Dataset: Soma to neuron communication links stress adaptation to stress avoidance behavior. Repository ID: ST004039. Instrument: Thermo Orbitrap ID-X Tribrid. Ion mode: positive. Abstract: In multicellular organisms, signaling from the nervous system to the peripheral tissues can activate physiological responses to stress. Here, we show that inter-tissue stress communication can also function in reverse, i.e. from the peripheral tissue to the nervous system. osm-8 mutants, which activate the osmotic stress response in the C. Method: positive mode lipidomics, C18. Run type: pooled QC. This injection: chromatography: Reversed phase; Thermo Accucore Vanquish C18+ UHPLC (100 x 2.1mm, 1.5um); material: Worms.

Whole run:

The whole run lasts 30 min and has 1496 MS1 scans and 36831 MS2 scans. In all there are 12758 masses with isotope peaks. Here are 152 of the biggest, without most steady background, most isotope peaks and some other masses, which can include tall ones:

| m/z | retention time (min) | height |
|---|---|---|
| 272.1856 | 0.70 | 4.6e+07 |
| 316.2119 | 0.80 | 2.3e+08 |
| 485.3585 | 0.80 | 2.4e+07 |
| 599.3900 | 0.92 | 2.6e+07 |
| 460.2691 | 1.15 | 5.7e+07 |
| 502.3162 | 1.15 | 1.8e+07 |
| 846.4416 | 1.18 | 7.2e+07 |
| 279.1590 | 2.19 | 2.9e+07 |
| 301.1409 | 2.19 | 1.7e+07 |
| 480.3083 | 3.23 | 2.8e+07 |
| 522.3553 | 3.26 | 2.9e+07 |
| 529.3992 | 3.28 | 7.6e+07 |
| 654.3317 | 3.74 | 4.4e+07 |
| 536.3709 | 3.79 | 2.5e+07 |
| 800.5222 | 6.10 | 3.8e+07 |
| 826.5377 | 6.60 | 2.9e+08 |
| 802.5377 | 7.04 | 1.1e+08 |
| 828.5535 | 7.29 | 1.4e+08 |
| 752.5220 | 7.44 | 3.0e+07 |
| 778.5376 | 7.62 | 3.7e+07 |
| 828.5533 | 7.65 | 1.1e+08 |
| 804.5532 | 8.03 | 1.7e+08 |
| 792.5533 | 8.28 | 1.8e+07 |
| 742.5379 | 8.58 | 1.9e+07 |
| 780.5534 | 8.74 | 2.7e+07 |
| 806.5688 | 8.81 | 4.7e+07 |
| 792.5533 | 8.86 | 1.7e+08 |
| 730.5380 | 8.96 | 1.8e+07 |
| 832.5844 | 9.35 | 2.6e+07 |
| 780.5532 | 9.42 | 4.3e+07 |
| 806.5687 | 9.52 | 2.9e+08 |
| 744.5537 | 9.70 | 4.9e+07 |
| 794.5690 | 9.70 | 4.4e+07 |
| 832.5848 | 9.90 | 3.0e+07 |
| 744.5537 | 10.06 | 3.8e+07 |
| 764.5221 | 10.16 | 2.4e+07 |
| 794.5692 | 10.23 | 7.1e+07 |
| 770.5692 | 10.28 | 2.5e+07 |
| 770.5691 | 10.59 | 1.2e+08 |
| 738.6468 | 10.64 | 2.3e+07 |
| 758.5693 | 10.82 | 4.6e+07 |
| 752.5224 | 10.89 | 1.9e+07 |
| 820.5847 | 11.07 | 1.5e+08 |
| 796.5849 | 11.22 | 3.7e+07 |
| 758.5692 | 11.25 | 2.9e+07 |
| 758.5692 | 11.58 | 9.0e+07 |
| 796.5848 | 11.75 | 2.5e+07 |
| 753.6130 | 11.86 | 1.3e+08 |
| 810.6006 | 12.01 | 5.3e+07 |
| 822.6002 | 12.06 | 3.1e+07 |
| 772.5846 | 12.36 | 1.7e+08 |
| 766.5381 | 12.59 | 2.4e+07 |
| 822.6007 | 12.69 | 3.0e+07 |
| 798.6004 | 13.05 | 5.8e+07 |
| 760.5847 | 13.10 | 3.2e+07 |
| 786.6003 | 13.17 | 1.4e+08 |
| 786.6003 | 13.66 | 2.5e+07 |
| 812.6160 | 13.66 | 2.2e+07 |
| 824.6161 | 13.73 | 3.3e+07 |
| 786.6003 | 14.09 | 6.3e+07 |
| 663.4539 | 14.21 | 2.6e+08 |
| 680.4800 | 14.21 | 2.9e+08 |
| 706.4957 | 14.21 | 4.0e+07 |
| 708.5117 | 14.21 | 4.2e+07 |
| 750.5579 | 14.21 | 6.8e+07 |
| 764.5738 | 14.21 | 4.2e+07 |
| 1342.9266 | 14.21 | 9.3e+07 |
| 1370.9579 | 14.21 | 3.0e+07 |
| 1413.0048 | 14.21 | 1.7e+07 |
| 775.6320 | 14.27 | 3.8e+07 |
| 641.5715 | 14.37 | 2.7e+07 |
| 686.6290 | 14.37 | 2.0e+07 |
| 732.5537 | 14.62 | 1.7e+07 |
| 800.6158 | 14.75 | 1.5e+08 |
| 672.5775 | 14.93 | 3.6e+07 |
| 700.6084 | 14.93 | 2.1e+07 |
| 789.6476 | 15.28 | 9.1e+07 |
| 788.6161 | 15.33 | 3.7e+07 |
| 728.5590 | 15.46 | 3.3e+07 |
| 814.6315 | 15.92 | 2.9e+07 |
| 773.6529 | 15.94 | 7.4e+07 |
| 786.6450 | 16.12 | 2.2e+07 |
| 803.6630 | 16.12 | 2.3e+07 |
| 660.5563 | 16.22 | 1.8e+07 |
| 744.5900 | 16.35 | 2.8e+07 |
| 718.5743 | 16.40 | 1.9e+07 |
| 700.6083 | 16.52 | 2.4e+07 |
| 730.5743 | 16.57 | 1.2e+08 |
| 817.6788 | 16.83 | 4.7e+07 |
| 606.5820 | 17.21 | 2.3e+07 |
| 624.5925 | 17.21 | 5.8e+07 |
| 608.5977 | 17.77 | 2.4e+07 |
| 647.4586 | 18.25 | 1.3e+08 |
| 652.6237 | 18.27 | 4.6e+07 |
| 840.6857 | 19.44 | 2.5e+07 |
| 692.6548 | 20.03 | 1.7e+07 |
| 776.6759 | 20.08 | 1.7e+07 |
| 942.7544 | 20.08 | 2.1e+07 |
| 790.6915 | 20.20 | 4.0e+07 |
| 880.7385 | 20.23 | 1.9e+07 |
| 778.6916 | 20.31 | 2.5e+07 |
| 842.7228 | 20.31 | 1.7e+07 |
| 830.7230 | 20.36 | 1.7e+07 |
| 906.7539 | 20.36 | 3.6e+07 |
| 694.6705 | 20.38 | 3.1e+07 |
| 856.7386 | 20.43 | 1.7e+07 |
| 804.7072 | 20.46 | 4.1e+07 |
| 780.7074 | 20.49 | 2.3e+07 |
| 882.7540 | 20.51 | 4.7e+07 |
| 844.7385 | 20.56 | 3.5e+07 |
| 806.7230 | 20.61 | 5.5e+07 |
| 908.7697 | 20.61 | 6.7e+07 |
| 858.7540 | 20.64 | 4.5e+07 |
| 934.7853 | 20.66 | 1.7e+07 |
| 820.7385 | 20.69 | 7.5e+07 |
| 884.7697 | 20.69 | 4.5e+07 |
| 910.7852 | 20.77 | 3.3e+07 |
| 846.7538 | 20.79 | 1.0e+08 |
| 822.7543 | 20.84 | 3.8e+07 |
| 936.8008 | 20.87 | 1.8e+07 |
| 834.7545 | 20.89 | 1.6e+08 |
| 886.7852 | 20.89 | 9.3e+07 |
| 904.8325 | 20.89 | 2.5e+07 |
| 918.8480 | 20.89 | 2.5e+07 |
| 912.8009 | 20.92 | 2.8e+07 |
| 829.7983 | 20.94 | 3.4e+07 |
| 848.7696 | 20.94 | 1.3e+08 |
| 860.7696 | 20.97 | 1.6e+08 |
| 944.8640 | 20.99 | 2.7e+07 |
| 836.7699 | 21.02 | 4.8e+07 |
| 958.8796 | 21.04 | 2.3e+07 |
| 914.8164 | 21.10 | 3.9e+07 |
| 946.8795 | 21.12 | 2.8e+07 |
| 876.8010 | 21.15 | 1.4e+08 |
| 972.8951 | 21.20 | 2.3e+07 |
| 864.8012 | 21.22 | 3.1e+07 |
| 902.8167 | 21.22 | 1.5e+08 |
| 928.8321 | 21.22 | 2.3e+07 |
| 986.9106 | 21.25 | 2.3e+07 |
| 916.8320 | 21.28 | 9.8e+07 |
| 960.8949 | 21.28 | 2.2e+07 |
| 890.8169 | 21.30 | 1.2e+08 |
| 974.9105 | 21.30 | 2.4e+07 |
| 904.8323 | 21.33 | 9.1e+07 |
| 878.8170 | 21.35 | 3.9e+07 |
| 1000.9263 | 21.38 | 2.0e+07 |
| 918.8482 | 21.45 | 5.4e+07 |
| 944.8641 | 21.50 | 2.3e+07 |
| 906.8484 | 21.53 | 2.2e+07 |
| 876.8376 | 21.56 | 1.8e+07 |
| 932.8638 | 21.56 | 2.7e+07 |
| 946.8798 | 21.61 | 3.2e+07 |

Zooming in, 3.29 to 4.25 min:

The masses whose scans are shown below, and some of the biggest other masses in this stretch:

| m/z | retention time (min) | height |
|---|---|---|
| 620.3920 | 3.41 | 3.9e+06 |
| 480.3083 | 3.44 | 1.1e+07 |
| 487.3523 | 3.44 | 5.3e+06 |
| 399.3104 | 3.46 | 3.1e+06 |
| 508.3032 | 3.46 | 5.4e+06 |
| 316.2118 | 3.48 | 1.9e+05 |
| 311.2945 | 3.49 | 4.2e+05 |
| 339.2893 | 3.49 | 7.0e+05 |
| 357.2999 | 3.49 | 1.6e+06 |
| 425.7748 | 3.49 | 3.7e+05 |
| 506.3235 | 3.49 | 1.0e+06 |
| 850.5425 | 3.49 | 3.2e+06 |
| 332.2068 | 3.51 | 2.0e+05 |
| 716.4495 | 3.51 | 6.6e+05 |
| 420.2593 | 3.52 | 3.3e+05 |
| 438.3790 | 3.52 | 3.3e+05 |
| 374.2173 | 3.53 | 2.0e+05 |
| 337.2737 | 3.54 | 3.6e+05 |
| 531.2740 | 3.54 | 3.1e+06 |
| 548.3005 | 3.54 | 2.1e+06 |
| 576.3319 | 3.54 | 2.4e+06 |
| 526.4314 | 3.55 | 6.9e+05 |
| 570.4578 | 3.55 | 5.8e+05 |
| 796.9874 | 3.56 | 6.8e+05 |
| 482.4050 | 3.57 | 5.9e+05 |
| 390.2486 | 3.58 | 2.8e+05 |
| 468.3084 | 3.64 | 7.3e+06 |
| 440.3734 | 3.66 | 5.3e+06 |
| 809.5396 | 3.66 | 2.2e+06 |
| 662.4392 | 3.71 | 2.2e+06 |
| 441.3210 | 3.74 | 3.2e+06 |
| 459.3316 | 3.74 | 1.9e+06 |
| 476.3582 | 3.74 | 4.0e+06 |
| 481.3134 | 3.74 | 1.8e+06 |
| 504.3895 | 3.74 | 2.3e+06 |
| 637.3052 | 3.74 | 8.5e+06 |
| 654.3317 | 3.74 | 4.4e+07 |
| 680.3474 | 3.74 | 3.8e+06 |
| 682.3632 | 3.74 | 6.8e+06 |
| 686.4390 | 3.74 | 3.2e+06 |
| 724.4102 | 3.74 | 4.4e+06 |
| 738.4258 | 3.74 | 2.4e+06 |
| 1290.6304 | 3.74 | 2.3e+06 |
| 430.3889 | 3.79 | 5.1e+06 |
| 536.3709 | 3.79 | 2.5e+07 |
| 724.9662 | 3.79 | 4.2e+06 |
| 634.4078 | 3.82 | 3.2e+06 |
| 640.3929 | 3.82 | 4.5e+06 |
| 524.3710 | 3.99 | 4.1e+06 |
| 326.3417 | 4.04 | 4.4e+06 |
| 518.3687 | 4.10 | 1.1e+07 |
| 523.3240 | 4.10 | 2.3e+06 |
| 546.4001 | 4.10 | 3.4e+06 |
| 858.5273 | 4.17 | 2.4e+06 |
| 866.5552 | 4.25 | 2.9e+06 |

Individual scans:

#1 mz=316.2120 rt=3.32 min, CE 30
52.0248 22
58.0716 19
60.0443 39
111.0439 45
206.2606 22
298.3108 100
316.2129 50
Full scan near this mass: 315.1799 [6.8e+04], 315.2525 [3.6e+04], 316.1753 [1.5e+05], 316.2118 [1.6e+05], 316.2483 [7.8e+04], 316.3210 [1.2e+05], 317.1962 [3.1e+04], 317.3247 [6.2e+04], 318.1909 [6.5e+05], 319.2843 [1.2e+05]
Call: Ion formula C16H30NO5+; adduct and structure open. A better scan would help confirm this. The spectrum may be mixed.

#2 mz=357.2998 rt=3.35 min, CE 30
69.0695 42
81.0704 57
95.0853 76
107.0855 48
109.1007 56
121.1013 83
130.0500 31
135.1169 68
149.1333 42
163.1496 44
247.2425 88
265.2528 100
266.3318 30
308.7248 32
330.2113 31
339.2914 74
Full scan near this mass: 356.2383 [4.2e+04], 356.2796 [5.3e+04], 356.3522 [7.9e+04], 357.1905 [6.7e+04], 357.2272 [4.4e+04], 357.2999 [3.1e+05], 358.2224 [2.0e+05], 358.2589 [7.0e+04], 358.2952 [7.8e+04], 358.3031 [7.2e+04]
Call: C21H41O4+; most likely C21H40O4 as [M+H]+. No structure assigned. Likely class: Glycerolipids.
Peak assignments:
- 69.0695 = C5H9+
- 81.0704 = C6H9+
- 95.0853 = C7H11+
- 107.0855 = C8H11+
- 109.1007 = C8H13+
- 121.1013 = C9H13+
- 135.1169 = C10H15+
- 247.2425 = C18H31+
- 265.2528 = C18H33O+ (C3H8O3 lost)

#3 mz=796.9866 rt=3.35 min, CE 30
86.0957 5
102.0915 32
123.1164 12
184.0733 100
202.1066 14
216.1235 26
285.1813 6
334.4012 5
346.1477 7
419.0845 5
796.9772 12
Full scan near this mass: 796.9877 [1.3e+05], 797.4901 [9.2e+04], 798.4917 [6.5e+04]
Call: Low-mass fragments fit 123.1164 C9H15+, 102.0915 C5H12NO+.

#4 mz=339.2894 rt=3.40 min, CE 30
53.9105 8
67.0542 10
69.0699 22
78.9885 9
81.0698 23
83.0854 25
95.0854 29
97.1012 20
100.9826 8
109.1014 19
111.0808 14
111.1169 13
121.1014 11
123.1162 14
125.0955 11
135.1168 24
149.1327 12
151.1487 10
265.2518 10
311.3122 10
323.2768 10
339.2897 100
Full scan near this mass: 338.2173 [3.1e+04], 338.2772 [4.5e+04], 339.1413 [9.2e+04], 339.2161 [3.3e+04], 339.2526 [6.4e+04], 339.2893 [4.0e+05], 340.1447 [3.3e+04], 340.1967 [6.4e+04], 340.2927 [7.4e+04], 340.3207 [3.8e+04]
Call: Ion formula C21H39O3+; adduct and structure open. Likely class: Glycerolipids. May be an in-source fragment.
Peak assignments:
- 67.0542 = C5H7+
- 69.0699 = C5H9+
- 81.0698 = C6H9+
- 83.0854 = C6H11+
- 95.0854 = C7H11+
- 97.1012 = C7H13+
- 109.1014 = C8H13+
- 111.0808 = C7H11O+
- 111.1169 = C8H15+
- 121.1014 = C9H13+
- 123.1162 = C9H15+
- 125.0955 = C8H13O+
- 135.1168 = C10H15+
- 149.1327 = C11H17+
- 151.1487 = C11H19+
- 265.2518 = C18H33O+ (C3H6O2 lost)
- 339.2897 = C21H39O3+ (precursor)

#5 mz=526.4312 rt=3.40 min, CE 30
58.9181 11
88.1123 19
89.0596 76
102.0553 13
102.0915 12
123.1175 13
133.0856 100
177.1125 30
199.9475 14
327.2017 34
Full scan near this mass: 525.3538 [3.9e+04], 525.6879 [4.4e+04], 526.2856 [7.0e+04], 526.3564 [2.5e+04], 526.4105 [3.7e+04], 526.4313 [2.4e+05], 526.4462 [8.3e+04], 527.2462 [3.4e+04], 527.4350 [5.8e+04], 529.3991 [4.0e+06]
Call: C27H60NO8+; most likely C27H56O8 as [M+NH4]+. No structure assigned. Likely class: Organooxygen compounds.
Chance of each structure for C27H56O8 [M+NH4]+:
- CCCCCCCCCCCCCOCCOCCOCCOCCOCCOCCOCCO, p=19%
- CCCCCCCCCCCC(C)OCCOCCOCCOCCOCCOCCOCCO (in silico), p=10%
- something else, p=71%
Peak assignments:
- 123.1175 = C9H15+
- 327.2017 = C14H31O8+

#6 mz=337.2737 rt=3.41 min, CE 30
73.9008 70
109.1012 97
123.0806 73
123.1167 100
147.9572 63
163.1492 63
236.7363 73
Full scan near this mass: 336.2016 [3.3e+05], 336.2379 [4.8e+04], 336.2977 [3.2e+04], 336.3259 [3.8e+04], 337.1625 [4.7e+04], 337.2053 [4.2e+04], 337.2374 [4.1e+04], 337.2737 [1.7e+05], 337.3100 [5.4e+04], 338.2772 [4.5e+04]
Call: Ion formula C21H37O3+; adduct and structure open. May be an in-source fragment.
Peak assignments:
- 109.1012 = C8H13+
- 123.0806 = C8H11O+
- 123.1167 = C9H15+

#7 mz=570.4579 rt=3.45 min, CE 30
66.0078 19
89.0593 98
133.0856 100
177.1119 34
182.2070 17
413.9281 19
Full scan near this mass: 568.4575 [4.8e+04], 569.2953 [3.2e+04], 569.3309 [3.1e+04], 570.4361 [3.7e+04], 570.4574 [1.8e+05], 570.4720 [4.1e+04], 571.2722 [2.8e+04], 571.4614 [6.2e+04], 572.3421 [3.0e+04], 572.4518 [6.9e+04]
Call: C29H64NO9+; most likely C29H60O9 as [M+NH4]+. No structure assigned. Likely class: Organooxygen compounds.
Chance of each structure for C29H60O9 [M+NH4]+:
- CCCCCCCCCCCC(C)OCCOCCOCCOCCOCCOCCOCCOCCO, p=26%
- CCCCCCCCCCCCCOCCOCCOCCOCCOCCOCCOCCOCCO, p=14%
- CCCCCCCCCCC(CC)OCCOCCOCCOCCOCCOCCOCCOCCO (in silico), p=4%
- CCCCCCC(CCCCCC)OCCOCCOCCOCCOCCOCCOCCOCCO (in silico), p=3%
- something else, p=53%
Peak assignments:
- 89.0593 = C4H9O2+
- 133.0856 = C6H13O3+
- 177.1119 = C8H17O4+

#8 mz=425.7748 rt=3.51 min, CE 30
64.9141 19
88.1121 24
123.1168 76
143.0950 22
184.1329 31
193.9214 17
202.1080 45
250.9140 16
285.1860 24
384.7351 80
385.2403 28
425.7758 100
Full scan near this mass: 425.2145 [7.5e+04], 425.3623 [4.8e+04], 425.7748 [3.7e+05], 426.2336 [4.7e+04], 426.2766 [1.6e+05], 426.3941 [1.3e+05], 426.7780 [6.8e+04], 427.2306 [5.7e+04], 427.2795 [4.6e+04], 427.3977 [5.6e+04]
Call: Low-mass fragments fit 123.1168 C9H15+, 88.1121 C5H14N+. The spectrum may be mixed.

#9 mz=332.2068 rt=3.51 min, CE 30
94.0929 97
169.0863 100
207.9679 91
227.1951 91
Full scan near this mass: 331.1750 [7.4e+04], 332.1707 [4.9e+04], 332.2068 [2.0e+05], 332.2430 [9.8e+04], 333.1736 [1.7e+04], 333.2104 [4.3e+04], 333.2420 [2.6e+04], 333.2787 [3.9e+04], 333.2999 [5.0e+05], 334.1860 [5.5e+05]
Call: Tentative composition C16H30NO6+. A better scan would help confirm this. Some main peaks are unassigned, so the spectrum may be mixed.

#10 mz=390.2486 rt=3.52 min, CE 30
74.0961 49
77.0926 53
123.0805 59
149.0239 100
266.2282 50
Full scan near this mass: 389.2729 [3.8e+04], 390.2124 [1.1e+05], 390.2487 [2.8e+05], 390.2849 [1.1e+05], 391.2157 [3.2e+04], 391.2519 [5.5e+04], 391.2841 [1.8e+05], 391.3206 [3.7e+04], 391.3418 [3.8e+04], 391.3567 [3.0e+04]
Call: Tentative composition C19H36NO7+. A better scan would help confirm this.
Peak assignments:
- 74.0961 = C4H12N+
- 123.0805 = C8H11O+
- 149.0239 = C8H5O3+

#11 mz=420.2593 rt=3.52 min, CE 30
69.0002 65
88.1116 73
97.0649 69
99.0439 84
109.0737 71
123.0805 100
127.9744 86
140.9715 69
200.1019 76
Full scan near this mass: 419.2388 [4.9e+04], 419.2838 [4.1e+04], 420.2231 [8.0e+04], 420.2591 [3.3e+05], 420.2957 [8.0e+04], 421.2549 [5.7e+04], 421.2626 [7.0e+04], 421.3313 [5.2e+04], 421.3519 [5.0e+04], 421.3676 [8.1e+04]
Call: Tentative composition C20H38NO8+. A better scan would help confirm this.
Peak assignments:
- 88.1116 = C5H14N+
- 97.0649 = C6H9O+
- 99.0439 = C5H7O2+
- 123.0805 = C8H11O+
- 127.9744 = C4O5+•

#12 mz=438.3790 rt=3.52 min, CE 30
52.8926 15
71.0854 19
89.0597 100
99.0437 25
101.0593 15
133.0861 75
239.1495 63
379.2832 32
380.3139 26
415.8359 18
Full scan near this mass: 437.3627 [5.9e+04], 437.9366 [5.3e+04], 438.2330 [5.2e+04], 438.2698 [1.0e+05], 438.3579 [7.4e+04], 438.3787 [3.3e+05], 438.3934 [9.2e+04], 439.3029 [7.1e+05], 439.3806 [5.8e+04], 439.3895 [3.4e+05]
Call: C23H52NO6+; most likely C23H48O6 as [M+NH4]+. No structure assigned. Likely class: Organooxygen compounds. The spectrum may be mixed.
Chance of each structure for C23H48O6 [M+NH4]+:
- 2-[2-[2-[2-(2-tridecoxyethoxy)ethoxy]ethoxy]ethoxy]ethanol, CCCCCCCCCCCCCOCCOCCOCCOCCOCCO, p=15%
- CCCCCCCCCCCC(C)OCCOCCOCCOCCOCCO (in silico), p=5%
- something else, p=80%
Peak assignments:
- 71.0854 = C5H11+
- 99.0437 = C5H7O2+
- 101.0593 = C5H9O2+
- 239.1495 = C10H23O6+

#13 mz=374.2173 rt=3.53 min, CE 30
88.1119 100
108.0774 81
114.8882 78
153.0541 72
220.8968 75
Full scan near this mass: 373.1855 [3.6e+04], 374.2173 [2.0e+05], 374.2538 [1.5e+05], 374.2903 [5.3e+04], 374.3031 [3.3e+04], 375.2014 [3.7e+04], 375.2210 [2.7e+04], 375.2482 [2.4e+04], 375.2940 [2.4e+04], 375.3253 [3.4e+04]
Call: Tentative composition C18H32NO7+. A better scan would help confirm this. The spectrum may be mixed.

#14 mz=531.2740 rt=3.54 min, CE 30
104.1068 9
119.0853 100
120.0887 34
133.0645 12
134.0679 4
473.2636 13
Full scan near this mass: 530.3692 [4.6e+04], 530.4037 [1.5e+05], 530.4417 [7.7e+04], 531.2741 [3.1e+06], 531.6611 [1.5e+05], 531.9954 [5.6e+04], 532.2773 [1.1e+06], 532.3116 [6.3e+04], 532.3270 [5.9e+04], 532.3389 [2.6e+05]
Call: Low-mass fragments fit 119.0853 C9H11+, 104.1068 C5H14NO+.

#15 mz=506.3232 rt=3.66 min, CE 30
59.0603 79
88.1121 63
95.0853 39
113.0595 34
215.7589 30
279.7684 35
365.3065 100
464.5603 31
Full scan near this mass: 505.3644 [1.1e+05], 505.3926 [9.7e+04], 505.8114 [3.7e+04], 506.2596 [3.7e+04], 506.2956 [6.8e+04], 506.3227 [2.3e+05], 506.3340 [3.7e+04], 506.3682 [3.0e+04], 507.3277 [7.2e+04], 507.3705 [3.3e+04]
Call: Lipid: LPE 20:2 (C25H48NO7P, [M+H]+). The chain is known only by its carbons and double bonds.
Peak assignments:
- 88.1121 = C5H14N+
- 95.0853 = C7H11+
- 113.0595 = C6H9O2+

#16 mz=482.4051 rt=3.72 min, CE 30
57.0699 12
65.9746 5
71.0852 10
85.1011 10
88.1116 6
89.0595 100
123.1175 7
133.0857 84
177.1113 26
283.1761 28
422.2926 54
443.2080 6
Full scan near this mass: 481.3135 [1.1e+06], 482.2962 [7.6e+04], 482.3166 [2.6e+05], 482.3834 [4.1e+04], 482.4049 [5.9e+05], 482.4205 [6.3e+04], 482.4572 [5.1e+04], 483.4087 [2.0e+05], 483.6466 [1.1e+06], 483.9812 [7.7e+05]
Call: C25H56NO7+; most likely C25H52O7 as [M+NH4]+. No structure assigned. Likely class: Organooxygen compounds.
Chance of each structure for C25H52O7 [M+NH4]+:
- CCCCCCCCCCCCCOCCOCCOCCOCCOCCOCCO, p=28%
- CCCCCCCCCCCC(C)OCCOCCOCCOCCOCCOCCO (in silico), p=6%
- something else, p=66%
Peak assignments:
- 57.0699 = C4H9+
- 71.0852 = C5H11+
- 85.1011 = C6H13+
- 123.1175 = C9H15+

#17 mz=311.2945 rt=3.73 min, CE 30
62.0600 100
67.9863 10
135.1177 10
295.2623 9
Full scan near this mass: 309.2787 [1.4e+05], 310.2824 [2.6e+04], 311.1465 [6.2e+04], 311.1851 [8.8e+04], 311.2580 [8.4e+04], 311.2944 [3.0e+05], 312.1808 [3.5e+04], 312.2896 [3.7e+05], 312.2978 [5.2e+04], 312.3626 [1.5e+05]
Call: Ion formula C20H39O2+; adduct and structure open. A better scan would help confirm this. Some main peaks are unassigned, so the spectrum may be mixed.

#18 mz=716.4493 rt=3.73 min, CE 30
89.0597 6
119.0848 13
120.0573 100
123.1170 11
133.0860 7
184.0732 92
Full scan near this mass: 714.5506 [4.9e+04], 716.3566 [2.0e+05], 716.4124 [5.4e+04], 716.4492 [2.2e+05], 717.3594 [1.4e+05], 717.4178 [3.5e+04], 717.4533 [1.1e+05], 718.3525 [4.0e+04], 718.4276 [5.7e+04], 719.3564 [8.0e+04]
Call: Low-mass fragments fit 133.0860 C6H13O3+, 123.1170 C9H15+, 89.0597 C4H9O2+. The spectrum may be mixed.

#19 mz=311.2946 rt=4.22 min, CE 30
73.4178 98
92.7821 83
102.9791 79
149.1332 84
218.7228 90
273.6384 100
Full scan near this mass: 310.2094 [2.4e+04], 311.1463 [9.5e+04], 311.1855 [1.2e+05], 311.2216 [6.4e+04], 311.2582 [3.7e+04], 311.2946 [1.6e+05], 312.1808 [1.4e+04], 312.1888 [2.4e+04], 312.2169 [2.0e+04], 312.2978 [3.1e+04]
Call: Ion formula C20H39O2+; adduct and structure open. A better scan would help confirm this. Some main peaks are unassigned, so the spectrum may be mixed. The spectrum may be mixed.

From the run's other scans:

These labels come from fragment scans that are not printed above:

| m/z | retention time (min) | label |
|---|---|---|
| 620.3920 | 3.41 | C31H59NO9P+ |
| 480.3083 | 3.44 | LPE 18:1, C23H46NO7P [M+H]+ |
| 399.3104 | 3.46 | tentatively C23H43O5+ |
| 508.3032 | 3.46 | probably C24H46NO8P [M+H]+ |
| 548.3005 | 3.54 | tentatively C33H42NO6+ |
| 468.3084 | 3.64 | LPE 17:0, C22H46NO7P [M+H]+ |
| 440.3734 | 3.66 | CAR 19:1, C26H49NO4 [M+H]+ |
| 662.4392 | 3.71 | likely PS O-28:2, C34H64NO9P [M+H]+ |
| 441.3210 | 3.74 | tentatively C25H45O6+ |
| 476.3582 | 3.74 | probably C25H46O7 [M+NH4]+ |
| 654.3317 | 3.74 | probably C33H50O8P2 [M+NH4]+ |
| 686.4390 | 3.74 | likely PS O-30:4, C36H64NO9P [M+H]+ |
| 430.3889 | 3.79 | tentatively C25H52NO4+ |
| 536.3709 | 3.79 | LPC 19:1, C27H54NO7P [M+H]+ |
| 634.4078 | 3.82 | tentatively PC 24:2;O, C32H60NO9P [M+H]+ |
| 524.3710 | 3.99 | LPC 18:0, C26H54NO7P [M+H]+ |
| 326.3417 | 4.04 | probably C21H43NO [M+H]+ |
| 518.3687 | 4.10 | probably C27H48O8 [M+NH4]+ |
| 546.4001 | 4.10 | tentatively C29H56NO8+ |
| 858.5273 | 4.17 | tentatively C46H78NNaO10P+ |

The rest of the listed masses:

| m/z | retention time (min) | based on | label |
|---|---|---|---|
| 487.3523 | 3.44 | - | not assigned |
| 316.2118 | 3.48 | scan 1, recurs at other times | probably C16H30NO5+ (the spectrum may be mixed) (perhaps background, or a peak's tail) |
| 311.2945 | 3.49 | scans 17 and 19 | probably C20H39O2+ (the spectrum may be mixed) |
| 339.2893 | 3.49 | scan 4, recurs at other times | C21H39O3+ (perhaps background, or a peak's tail) |
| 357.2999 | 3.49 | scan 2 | probably C21H40O4 [M+H]+ |
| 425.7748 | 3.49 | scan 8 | not assigned |
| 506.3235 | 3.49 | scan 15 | LPE 20:2, C25H48NO7P [M+H]+ |
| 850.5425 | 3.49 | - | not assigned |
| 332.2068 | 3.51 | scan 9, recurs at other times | tentatively C16H30NO6+ (the spectrum may be mixed) (perhaps background, or a peak's tail) |
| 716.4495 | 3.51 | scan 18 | not assigned |
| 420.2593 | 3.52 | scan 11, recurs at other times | tentatively C20H38NO8+ (perhaps background, or a peak's tail) |
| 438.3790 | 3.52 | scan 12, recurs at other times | probably C23H48O6 [M+NH4]+ (the spectrum may be mixed) (perhaps background, or a peak's tail) |
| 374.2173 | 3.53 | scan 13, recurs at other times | tentatively C18H32NO7+ (the spectrum may be mixed) (perhaps background, or a peak's tail) |
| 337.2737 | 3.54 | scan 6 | C21H37O3+ |
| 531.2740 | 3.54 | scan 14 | not assigned |
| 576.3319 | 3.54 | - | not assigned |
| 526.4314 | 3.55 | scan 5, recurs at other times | probably C27H56O8 [M+NH4]+ (perhaps background, or a peak's tail) |
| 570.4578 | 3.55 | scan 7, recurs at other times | probably C29H60O9 [M+NH4]+ (perhaps background, or a peak's tail) |
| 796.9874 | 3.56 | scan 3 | not assigned |
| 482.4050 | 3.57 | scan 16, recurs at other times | probably C25H52O7 [M+NH4]+ (perhaps background, or a peak's tail) |
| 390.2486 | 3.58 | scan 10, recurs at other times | tentatively C19H36NO7+ (perhaps background, or a peak's tail) |
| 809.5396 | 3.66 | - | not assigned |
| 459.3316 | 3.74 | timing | probably [M+H]+ of the molecule that gives 476.3582 (C25H46O7) |
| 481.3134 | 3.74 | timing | probably [M+Na]+ of the molecule that gives 476.3582 (C25H46O7) |
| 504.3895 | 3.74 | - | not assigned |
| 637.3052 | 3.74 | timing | probably [M+H]+ of the molecule that gives 654.3317 (C33H50O8P2) |
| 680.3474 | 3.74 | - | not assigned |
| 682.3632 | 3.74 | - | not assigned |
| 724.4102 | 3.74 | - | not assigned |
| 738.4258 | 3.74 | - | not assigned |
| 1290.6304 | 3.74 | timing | probably [2M+NH4]+ of the molecule that gives 654.3317 (C33H50O8P2) |
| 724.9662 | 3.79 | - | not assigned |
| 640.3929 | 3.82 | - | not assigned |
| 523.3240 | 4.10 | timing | probably [M+Na]+ of the molecule that gives 518.3687 (C27H48O8) |
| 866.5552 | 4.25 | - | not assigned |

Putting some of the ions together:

- At 3.74 min, 3 masses probably come from one molecule, C33H50O8P2: 654.3317 [M+NH4]+, 637.3052 [M+H]+ and 1290.6304 [2M+NH4]+.
- At 3.74 min, 3 masses probably come from one molecule, C25H46O7: 476.3582 [M+NH4]+, 459.3316 [M+H]+ and 481.3134 [M+Na]+.
- At 4.10 min, 2 masses probably come from one molecule, C27H48O8: 518.3687 [M+NH4]+ and 523.3240 [M+Na]+.